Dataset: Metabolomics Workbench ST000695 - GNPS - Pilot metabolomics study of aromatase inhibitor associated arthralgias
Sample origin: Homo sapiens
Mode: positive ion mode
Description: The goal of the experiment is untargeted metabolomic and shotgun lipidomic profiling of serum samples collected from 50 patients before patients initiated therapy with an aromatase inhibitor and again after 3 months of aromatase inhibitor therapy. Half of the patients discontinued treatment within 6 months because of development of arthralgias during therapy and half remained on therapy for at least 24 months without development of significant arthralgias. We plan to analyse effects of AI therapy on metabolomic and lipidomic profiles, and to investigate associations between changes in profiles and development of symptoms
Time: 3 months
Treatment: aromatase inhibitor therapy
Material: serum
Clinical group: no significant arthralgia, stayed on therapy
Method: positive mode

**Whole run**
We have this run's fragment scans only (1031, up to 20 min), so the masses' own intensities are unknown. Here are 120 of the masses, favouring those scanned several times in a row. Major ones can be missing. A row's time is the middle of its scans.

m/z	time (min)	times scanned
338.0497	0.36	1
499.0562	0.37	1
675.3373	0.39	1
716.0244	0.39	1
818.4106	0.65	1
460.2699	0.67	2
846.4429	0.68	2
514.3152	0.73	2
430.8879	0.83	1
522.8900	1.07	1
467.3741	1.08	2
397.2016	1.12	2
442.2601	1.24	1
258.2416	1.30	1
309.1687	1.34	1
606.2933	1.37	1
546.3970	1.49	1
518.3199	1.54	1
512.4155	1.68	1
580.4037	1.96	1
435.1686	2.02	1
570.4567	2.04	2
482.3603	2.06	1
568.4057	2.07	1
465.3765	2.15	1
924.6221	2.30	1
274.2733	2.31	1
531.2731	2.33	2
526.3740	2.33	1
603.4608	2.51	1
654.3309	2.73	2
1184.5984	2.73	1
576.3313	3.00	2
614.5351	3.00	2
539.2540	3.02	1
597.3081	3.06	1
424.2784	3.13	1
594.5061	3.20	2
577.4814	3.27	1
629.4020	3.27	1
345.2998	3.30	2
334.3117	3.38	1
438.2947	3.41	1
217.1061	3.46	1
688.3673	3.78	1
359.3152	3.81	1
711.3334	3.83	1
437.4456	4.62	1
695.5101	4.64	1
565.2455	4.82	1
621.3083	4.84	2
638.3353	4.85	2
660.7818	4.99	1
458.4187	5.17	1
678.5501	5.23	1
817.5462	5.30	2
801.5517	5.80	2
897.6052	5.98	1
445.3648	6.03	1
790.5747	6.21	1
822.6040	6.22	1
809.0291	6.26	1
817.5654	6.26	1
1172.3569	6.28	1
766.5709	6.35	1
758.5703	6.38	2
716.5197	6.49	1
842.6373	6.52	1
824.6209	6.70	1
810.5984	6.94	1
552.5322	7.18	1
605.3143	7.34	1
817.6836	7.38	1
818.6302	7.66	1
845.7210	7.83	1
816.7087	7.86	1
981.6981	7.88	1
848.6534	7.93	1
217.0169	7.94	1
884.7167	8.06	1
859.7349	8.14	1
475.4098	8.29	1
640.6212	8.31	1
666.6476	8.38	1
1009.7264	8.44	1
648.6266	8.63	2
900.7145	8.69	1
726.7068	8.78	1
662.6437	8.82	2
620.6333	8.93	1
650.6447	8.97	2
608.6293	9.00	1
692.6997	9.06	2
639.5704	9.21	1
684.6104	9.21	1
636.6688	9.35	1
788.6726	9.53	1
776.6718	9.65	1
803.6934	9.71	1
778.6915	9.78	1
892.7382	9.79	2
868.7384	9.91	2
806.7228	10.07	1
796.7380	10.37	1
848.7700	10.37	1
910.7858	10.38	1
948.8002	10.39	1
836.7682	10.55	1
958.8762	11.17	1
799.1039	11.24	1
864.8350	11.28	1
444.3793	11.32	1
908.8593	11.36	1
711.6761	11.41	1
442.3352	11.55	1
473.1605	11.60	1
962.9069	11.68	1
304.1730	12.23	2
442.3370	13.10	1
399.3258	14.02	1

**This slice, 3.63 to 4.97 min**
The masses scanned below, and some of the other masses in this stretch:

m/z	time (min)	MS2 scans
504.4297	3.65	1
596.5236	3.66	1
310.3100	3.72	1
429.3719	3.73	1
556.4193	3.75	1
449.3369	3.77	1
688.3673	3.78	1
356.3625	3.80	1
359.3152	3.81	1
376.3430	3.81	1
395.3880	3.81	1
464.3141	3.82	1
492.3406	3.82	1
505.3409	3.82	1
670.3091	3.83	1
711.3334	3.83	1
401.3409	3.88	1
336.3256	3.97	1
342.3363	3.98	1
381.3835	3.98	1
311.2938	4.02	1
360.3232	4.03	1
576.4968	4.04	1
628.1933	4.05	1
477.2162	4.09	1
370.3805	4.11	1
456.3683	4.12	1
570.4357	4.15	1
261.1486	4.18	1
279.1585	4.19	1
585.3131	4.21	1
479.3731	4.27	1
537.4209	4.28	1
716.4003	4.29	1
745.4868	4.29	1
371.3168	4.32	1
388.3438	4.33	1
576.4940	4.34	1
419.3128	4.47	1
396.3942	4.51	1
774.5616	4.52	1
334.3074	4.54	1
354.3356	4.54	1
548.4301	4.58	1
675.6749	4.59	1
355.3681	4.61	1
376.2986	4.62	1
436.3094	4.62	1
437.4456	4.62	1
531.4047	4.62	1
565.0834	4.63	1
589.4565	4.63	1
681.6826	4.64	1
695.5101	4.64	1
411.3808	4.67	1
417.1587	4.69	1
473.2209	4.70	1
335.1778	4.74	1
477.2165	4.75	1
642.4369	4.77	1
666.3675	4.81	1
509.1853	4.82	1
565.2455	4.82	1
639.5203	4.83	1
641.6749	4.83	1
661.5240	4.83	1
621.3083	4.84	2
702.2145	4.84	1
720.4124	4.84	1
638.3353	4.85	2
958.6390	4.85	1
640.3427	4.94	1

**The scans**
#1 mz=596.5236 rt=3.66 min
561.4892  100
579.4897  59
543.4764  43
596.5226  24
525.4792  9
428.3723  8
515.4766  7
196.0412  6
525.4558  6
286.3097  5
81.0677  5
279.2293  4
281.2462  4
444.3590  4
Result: Best ion formula, uncertain: C36H70NO5+.
Peaks:
281.2462 = C18H33O2+
286.3097 = C18H40NO+
428.3723 = C25H50NO4+
543.4764 = C36H63O3+
561.4892 = C36H65O4+
596.5226 = precursor

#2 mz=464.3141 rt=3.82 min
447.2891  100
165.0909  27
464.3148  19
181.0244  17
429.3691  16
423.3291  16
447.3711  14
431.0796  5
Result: Neutral losses: NH3 to 447.2891. Formula candidates: C25H42N3O5+, score 0.13. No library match.

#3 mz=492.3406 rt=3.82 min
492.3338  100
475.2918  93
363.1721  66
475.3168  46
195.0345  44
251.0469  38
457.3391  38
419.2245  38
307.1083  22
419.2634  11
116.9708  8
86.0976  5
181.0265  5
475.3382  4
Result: Neutral losses: NH3 to 475.3168. By mass alone: 86.0976 C5H12N+. Formula: undetermined. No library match.

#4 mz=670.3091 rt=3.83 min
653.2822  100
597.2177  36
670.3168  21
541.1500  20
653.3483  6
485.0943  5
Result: Neutral losses: NH3 to 653.2822. Formula candidates: C36H43F3N3O6+, score 0.11; C36H45N3NaO8+, score 0.09. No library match.

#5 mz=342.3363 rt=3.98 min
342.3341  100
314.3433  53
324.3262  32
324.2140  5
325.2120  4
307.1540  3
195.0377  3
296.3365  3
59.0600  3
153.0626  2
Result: Best ion formula, uncertain: C21H44NO2+. This scan alone may not settle the call.
Peaks:
314.3433 = C20H44NO+
324.3262 = C21H42NO+
342.3341 = precursor

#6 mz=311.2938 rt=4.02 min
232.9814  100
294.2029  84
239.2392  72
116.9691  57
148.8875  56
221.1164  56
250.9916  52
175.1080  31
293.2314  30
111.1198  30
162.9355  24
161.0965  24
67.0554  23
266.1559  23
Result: Best ion formula, uncertain: C20H39O2+. This scan alone may not settle the call.

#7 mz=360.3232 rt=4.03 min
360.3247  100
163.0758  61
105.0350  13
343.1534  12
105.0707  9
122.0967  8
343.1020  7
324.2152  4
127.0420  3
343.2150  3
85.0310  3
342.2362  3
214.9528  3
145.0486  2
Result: The ion is C24H42NO+.

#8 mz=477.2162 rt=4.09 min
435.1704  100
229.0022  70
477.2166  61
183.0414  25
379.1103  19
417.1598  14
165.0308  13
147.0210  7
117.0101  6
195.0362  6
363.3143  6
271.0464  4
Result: Best ion formula, uncertain: C22H39O7P2+. Likely class: Benzene and substituted derivatives.
Peaks:
147.0210 = C5H8O3P+
165.0308 = C5H10O4P+
229.0022 = C5H11O6P2+
379.1103 = C15H25O7P2+
417.1598 = C19H31O6P2+
435.1704 = C19H33O7P2+
477.2166 = precursor

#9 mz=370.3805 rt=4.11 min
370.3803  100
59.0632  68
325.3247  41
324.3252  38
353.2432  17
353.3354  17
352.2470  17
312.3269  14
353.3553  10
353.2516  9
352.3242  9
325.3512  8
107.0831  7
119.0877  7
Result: Neutral losses: NH3 to 353.3553, C2H7N to 325.3247. Formula: undetermined. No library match.

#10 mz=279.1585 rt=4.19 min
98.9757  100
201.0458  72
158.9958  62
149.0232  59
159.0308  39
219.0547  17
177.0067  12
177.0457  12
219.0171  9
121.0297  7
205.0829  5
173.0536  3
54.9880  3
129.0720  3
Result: Best ion formula, uncertain: C16H23O4+. May be an in-source fragment. Some main peaks are unassigned, so the spectrum may be mixed.

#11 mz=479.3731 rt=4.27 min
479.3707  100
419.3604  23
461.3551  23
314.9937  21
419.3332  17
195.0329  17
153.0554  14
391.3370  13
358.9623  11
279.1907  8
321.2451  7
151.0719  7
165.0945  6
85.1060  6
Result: Best ion formula, uncertain: C29H51O5+.

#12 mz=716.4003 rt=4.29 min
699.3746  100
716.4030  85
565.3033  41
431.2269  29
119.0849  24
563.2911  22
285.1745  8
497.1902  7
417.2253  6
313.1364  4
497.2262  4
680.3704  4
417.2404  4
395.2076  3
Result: Neutral losses: NH3 to 699.3746. Formula: undetermined. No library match.

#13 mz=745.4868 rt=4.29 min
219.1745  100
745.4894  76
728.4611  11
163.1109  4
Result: [M+NH4]+ of C44H61N3O6; best candidate, uncertain: CC(C)(C)c1cc(Cn2c(=O)n(Cc3cc(C(C)(C)C)c(O)c(C(C)(C)C)c3)c(=O)n(Cc3cc(C(C)(C)C)c(O)c(C(C)(C)C)c3)c2=O)ccc1O. Likely class: Benzene and substituted derivatives.
Candidates for C44H61N3O6 [M+NH4]+, with the chance of each:
CC(C)(C)c1cc(Cn2c(=O)n(Cc3cc(C(C)(C)C)c(O)c(C(C)(C)C)c3)c(=O)n(Cc3cc(C(C)(C)C)c(O)c(C(C)(C)C)c3)c2=O)ccc1O, p=0.67
something else, p=0.33
Peaks:
219.1745 = C15H23O+
728.4611 = C44H62N3O6+
745.4894 = precursor

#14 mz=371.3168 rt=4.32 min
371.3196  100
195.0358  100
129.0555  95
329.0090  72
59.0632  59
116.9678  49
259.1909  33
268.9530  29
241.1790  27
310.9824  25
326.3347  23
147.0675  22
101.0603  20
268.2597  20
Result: The ion is C22H43O4+. This scan alone may not settle the call.

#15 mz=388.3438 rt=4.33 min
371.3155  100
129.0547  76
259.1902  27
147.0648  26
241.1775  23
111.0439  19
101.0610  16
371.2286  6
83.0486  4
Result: [M+NH4]+ of C22H42O4, probably Di(2-ethylhexyl) adipate, CCCCC(CC)COC(=O)CCCCC(=O)OCC(CC)CCCC. Likely class: Fatty Acyls.
Candidates for C22H42O4 [M+NH4]+, with the chance of each:
Di(2-ethylhexyl) adipate, CCCCC(CC)COC(=O)CCCCC(=O)OCC(CC)CCCC, p=0.85
Dioctyl adipate, CCCCCCCCOC(=O)CCCCC(=O)OCCCCCCCC, p=0.07
something else, p=0.08
Peaks:
101.0610 = C5H9O2+
111.0439 = C6H7O2+
129.0547 = C6H9O3+
147.0648 = C6H11O4+
259.1902 = C14H27O4+ from *OC(=O)CCCCC(=O)OCC(CC)CCCC
371.3155 = C22H43O4+

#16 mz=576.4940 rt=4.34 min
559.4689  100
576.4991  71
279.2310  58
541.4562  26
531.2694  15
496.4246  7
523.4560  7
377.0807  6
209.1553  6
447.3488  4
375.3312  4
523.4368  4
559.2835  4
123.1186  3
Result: The ion is C36H66NO4+. This scan alone may not settle the call.
Peaks:
209.1553 = C13H21O2+
279.2310 = C18H31O2+
447.3488 = C28H47O4+
523.4560 = C36H59O2+
559.4689 = C36H63O4+
576.4991 = precursor

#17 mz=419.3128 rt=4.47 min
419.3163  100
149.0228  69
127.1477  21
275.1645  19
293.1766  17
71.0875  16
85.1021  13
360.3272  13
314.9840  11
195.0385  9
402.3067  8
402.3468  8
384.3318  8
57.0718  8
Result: Likely formula C26H42O4 ([M+H]+, ion C26H43O4+). Likely class: Benzene and substituted derivatives. This scan alone may not settle the call.
Candidates for C26H42O4 [M+H]+, with the chance of each:
Diisononyl phthalate, CC(C)CCCCCCOC(=O)c1ccccc1C(=O)OCCCCCCC(C)C, p=0.10
Bis(3,5,5-trimethylhexyl) phthalate, CC(CCOC(=O)c1ccccc1C(=O)OCCC(C)CC(C)(C)C)CC(C)(C)C, p=0.07
bis(4,6-dimethylheptyl) benzene-1,2-dicarboxylate, CC(C)CC(C)CCCOC(=O)c1ccccc1C(=O)OCCCC(C)CC(C)C, p=0.06
bis(4,5,5-trimethylhexyl) benzene-1,2-dicarboxylate, CC(CCCOC(=O)c1ccccc1C(=O)OCCCC(C)C(C)(C)C)C(C)(C)C, p=0.04
something else, p=0.73
Peaks:
85.1021 = C6H13+
127.1477 = C9H19+
149.0228 = C8H5O3+
275.1645 = C17H23O3+
293.1766 = C17H25O4+
419.3163 = precursor

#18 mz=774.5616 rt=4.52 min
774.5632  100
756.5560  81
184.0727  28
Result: Probably PC 34:2;O, C42H80NO9P, as [M+H]+.
Peaks:
184.0727 = C5H15NO4P+
756.5560 = C42H79NO8P+
774.5632 = precursor

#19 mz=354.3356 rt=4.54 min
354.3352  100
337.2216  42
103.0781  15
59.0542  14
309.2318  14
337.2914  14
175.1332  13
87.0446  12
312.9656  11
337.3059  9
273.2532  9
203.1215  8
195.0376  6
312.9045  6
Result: Best ion formula, uncertain: C22H44NO2+. This scan alone may not settle the call.

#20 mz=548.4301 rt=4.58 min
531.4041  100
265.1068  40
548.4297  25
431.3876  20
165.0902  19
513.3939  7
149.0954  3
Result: [M+NH4]+ of C33H54O5: vitamin e succinate, Cc1c(C)c2c(c(C)c1OC(=O)CCC(=O)O)CCC(C)(CCCC(C)CCCC(C)CCCC(C)C)O2, or an isomer much like it. Likely class: Prenol lipids.
Peaks:
165.0902 = C10H13O2+
265.1068 = C14H17O5+
431.3876 = C29H51O2+
513.3939 = C33H53O4+
531.4041 = C33H55O5+
548.4297 = precursor

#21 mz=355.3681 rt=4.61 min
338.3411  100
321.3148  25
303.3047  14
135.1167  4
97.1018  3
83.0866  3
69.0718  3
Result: Best ion formula, uncertain: C22H47N2O+.
Peaks:
338.3411 = C22H44NO+

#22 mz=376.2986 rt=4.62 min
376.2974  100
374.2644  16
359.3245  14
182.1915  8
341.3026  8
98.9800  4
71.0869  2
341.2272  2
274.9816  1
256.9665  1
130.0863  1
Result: Best ion formula, uncertain: C22H43KNO+. Another ion of the same compound would help confirm this.

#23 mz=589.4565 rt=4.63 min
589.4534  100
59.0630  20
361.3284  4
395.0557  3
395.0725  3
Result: The ion is C35H61N2O5+. Another ion of the same compound would help confirm this.

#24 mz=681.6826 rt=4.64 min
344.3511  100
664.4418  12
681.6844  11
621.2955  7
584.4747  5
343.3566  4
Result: Formula candidates: C43H89N2O3+, score 0.47. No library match.

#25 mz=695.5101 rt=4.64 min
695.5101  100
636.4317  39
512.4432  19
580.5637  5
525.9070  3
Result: Likely formula C37H73N2O6P ([M+Na]+, ion C37H73N2NaO6P+).
Peaks:
636.4317 = C34H64NNaO6P+
695.5101 = precursor

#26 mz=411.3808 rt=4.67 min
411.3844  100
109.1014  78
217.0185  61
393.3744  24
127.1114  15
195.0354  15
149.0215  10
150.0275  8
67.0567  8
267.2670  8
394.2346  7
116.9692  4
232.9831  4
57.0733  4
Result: Best ion formula, uncertain: C26H51O3+.
Peaks:
109.1014 = C8H13+
127.1114 = C8H15O+
267.2670 = C18H35O+
393.3744 = C26H49O2+
411.3844 = precursor

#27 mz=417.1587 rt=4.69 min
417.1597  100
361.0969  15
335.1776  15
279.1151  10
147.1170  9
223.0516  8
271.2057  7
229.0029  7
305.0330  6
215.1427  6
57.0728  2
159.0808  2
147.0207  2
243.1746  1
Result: Likely formula C19H30O6P2 ([M+H]+, ion C19H31O6P2+).
Candidates for C19H30O6P2 [M+H]+, with the chance of each:
CC(C)(C)c1ccc(OP2OCC3(COP(O)OC3)CO2)c(C(C)(C)C)c1, p=0.49
something else, p=0.51
Peaks:
147.0207 = C5H8O3P+
147.1170 = C11H15+
159.0808 = C11H11O+
215.1427 = C15H19O+
229.0029 = C5H11O6P2+
243.1746 = C17H23O+
305.0330 = C11H15O6P2+
335.1776 = C19H28O3P+
361.0969 = C15H23O6P2+
417.1597 = precursor

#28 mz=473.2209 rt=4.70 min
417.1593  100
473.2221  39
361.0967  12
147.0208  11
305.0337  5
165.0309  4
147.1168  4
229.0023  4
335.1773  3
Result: Neutral losses: C4H8 to 417.1593. Formula candidates: C23H39O6P2+, score 0.24. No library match.

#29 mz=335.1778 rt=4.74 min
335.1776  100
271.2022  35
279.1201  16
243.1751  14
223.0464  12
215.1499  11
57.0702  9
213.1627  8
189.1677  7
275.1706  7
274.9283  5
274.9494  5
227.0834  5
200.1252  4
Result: Best ion formula, uncertain: C19H28O3P+. May be an in-source fragment.

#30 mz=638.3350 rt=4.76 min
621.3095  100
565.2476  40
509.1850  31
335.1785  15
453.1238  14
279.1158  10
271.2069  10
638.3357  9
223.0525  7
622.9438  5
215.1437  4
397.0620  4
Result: Best ion formula, uncertain: C33H54NO7P2+.
Candidates for C33H50O7P2 [M+NH4]+, with the chance of each:
CC(C)(C)c1ccc(OP2OCC3(CO2)COP(=O)(Oc2ccc(C(C)(C)C)cc2C(C)(C)C)OC3)c(C(C)(C)C)c1, p=0.39
something else, p=0.61
Peaks:
223.0525 = C11H12O3P+
271.2069 = C19H27O+
453.1238 = C21H27O7P2+
509.1850 = C25H35O7P2+
565.2476 = C29H43O7P2+
621.3095 = C33H51O7P2+
638.3357 = precursor

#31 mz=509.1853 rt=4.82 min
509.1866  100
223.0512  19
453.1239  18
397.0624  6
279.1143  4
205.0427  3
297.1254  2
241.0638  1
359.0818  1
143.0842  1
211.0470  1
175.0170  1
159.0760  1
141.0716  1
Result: Reads as metal adduct ion.

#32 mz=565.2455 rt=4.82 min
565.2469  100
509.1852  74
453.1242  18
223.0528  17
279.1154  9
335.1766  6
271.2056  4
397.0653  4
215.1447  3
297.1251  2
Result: Best ion formula, uncertain: C29H43O7P2+.
Peaks:
271.2056 = C19H27O+
453.1242 = C21H27O7P2+
509.1852 = C25H35O7P2+
565.2469 = precursor

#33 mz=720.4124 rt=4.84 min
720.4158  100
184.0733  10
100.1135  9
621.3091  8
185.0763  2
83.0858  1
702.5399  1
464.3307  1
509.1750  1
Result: By mass alone: 100.1135 C6H14N+, 83.0858 C6H11+. Formula: undetermined. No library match.

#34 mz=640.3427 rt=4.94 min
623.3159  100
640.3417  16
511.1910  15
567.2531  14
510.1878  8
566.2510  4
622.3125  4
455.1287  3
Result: Neutral losses: NH3 to 623.3159. Formula candidates: C31H50N3O11+, score 0.22. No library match.

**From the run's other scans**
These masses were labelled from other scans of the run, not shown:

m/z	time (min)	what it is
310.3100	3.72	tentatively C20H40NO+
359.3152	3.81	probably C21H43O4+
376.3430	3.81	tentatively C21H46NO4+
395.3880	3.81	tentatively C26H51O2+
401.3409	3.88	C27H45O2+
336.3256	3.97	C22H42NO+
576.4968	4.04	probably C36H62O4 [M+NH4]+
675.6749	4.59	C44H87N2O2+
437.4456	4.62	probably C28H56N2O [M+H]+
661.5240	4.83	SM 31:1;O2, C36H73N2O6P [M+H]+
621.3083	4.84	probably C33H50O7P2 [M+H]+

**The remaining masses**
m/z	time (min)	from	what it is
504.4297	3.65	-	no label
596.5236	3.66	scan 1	tentatively C36H70NO5+
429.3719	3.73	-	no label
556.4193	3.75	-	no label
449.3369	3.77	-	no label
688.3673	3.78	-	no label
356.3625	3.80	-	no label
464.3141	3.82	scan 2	no label
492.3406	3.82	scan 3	no label
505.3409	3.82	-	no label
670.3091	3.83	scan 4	no label
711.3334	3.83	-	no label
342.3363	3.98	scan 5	tentatively C21H44NO2+
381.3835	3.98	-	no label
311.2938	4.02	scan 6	tentatively C20H39O2+
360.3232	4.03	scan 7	probably C24H42NO+
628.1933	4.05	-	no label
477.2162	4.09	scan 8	tentatively C22H39O7P2+
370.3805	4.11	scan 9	no label
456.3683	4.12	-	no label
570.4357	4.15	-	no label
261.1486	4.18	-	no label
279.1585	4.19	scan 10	tentatively C16H23O4+ (the spectrum may be mixed)
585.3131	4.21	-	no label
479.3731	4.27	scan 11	tentatively C29H51O5+
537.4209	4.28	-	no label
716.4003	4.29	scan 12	no label
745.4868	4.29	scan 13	tentatively CC(C)(C)c1cc(Cn2c(=O)n(Cc3cc(C(C)(C)C)c(O)c(C(C)(C)C)c3)c(=O)n(Cc3cc(C(C)(C)C)c(O)c(C(C)(C)C)c3)c2=O)ccc1O, C44H61N3O6 [M+NH4]+, usually a lab contaminant
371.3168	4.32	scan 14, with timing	probably [M+H]+ of the molecule that gives 388.3438 (likely Di(2-ethylhexyl) adipate), usually a lab contaminant
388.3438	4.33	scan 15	likely Di(2-ethylhexyl) adipate, C22H42O4 [M+NH4]+, usually a lab contaminant
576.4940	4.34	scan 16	probably C36H66NO4+
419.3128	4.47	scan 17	probably C26H42O4 [M+H]+
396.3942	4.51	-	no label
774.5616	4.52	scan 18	likely PC 34:2;O, C42H80NO9P [M+H]+
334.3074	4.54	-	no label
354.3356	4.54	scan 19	tentatively C22H44NO2+
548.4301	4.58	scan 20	vitamin e succinate or an isomer, C33H54O5 [M+NH4]+
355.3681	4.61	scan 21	tentatively C22H47N2O+
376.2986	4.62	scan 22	tentatively C22H43KNO+
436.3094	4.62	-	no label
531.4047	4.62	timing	probably [M+H]+ of the molecule that gives 548.4301 (vitamin e succinate or an isomer)
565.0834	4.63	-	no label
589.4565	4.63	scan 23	probably C35H61N2O5+
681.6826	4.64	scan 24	no label
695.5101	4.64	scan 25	probably C37H73N2O6P [M+Na]+
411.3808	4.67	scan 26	tentatively C26H51O3+
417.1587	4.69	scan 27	probably C19H30O6P2 [M+H]+
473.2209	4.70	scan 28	no label
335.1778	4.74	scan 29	tentatively C19H28O3P+
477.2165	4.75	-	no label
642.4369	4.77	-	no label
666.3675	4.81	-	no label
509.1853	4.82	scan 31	probably a metal adduct ion
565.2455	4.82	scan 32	tentatively C29H43O7P2+
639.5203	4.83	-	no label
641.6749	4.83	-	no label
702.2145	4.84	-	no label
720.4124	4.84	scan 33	no label
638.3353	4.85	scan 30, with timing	probably [M+NH4]+ of the molecule that gives 621.3083 (C33H50O7P2)
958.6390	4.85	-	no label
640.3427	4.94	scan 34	no label

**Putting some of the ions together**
- At 4.33 min, 2 masses probably come from one molecule, likely Di(2-ethylhexyl) adipate (C22H42O4), usually a lab contaminant: 388.3438 [M+NH4]+ and 371.3168 [M+H]+.
- At 4.58 min, 2 masses probably come from one molecule, vitamin e succinate or an isomer (C33H54O5): 548.4301 [M+NH4]+ and 531.4047 [M+H]+.
- At 4.84 min, 2 masses probably come from one molecule, C33H50O7P2: 621.3083 [M+H]+ and 638.3353 [M+NH4]+.